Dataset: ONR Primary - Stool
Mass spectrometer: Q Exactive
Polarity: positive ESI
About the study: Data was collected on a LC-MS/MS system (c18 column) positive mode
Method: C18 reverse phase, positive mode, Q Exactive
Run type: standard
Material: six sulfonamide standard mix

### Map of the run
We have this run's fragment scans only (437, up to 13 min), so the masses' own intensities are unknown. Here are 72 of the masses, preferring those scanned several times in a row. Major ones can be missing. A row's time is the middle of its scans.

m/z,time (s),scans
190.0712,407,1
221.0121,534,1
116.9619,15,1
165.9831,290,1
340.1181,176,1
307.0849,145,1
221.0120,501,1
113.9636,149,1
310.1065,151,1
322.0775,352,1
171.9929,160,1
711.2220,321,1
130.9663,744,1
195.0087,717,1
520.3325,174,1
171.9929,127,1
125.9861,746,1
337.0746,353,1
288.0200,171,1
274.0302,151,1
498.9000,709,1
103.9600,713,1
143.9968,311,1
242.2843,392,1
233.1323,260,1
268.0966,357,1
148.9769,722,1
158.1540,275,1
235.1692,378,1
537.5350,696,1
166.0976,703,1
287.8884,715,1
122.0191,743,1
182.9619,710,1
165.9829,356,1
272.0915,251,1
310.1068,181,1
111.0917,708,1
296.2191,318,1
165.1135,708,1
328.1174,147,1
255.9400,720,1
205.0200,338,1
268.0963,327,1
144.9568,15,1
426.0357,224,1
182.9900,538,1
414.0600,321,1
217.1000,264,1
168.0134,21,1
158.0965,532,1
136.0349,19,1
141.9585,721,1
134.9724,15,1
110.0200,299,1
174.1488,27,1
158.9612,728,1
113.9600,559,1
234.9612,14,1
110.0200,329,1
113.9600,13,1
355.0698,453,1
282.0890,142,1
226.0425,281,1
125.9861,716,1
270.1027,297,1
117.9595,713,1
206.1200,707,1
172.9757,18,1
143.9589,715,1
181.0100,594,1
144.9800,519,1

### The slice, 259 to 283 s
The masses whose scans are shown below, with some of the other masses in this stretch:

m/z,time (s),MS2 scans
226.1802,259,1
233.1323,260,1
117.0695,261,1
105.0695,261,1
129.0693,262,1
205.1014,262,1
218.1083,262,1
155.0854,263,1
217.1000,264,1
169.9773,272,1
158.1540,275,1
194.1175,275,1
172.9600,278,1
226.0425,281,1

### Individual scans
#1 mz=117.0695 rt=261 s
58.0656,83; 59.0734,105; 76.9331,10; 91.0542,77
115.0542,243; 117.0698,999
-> Composition C9H9+; not identified further.

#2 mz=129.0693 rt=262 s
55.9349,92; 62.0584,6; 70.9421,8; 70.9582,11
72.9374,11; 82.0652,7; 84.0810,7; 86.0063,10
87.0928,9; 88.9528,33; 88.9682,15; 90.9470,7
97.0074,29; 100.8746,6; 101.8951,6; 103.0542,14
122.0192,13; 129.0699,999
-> Ion formula probably C10H9+. Possibly formed in the source.

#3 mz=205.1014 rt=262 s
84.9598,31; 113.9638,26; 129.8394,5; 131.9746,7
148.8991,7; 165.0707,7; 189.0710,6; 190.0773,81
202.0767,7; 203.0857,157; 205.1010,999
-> Ion formula probably C16H13+.

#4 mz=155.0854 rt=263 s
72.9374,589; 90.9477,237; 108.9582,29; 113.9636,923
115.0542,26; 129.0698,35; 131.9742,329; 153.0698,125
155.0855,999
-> Ion formula probably C12H11+. Possibly formed in the source. Much of the strong signal is not assigned to this ion.

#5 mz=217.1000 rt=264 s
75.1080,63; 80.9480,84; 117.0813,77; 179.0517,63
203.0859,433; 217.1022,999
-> Ion formula probably C17H13+. This scan alone may not settle the call.

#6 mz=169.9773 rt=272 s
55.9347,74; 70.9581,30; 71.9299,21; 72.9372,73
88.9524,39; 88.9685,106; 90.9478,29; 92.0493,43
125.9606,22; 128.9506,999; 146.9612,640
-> Likely inorganic or metal-containing ion.

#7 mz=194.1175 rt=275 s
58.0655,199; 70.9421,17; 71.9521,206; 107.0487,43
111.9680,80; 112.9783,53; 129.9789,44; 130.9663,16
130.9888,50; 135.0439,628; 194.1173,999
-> Neutral losses: C3H9N to 135.0439. C11H16NO2+; most likely C11H16NO2 as [M]+. No structure assigned.
Chance of each structure for C11H16NO2 [M]+:
  (4-carboxyphenyl)methyl-trimethylazanium, C[N+](C)(C)Cc1ccc(C(=O)O)cc1 48%
  (3-carboxyphenyl)methyl-trimethylazanium, C[N+](C)(C)Cc1cccc(C(=O)O)c1 3%
  not listed 49%

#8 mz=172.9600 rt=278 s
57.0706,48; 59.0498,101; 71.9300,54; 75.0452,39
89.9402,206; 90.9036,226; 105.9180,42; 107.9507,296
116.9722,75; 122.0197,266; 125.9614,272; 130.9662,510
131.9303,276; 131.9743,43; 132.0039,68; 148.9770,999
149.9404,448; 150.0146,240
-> Likely inorganic or metal-containing ion.

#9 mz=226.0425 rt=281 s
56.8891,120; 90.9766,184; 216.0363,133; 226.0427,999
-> Likely inorganic or metal-containing ion. This scan alone may not settle the call.

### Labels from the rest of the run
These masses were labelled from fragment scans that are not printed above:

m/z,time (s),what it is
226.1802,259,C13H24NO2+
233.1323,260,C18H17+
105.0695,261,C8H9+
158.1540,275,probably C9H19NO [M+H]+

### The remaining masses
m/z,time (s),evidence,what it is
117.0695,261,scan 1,probably C9H9+
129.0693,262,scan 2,tentatively C10H9+
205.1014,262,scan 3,tentatively C16H13+
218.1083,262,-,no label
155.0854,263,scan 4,tentatively C12H11+ (the spectrum may be mixed)
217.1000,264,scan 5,tentatively C17H13+
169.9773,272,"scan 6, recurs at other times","probably an inorganic or metal-containing ion (perhaps background, or a peak's tail)"
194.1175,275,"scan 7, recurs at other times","probably C11H16NO2 [M]+ (perhaps background, or a peak's tail)"
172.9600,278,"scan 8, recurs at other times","probably an inorganic or metal-containing ion (perhaps background, or a peak's tail)"
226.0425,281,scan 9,probably an inorganic or metal-containing ion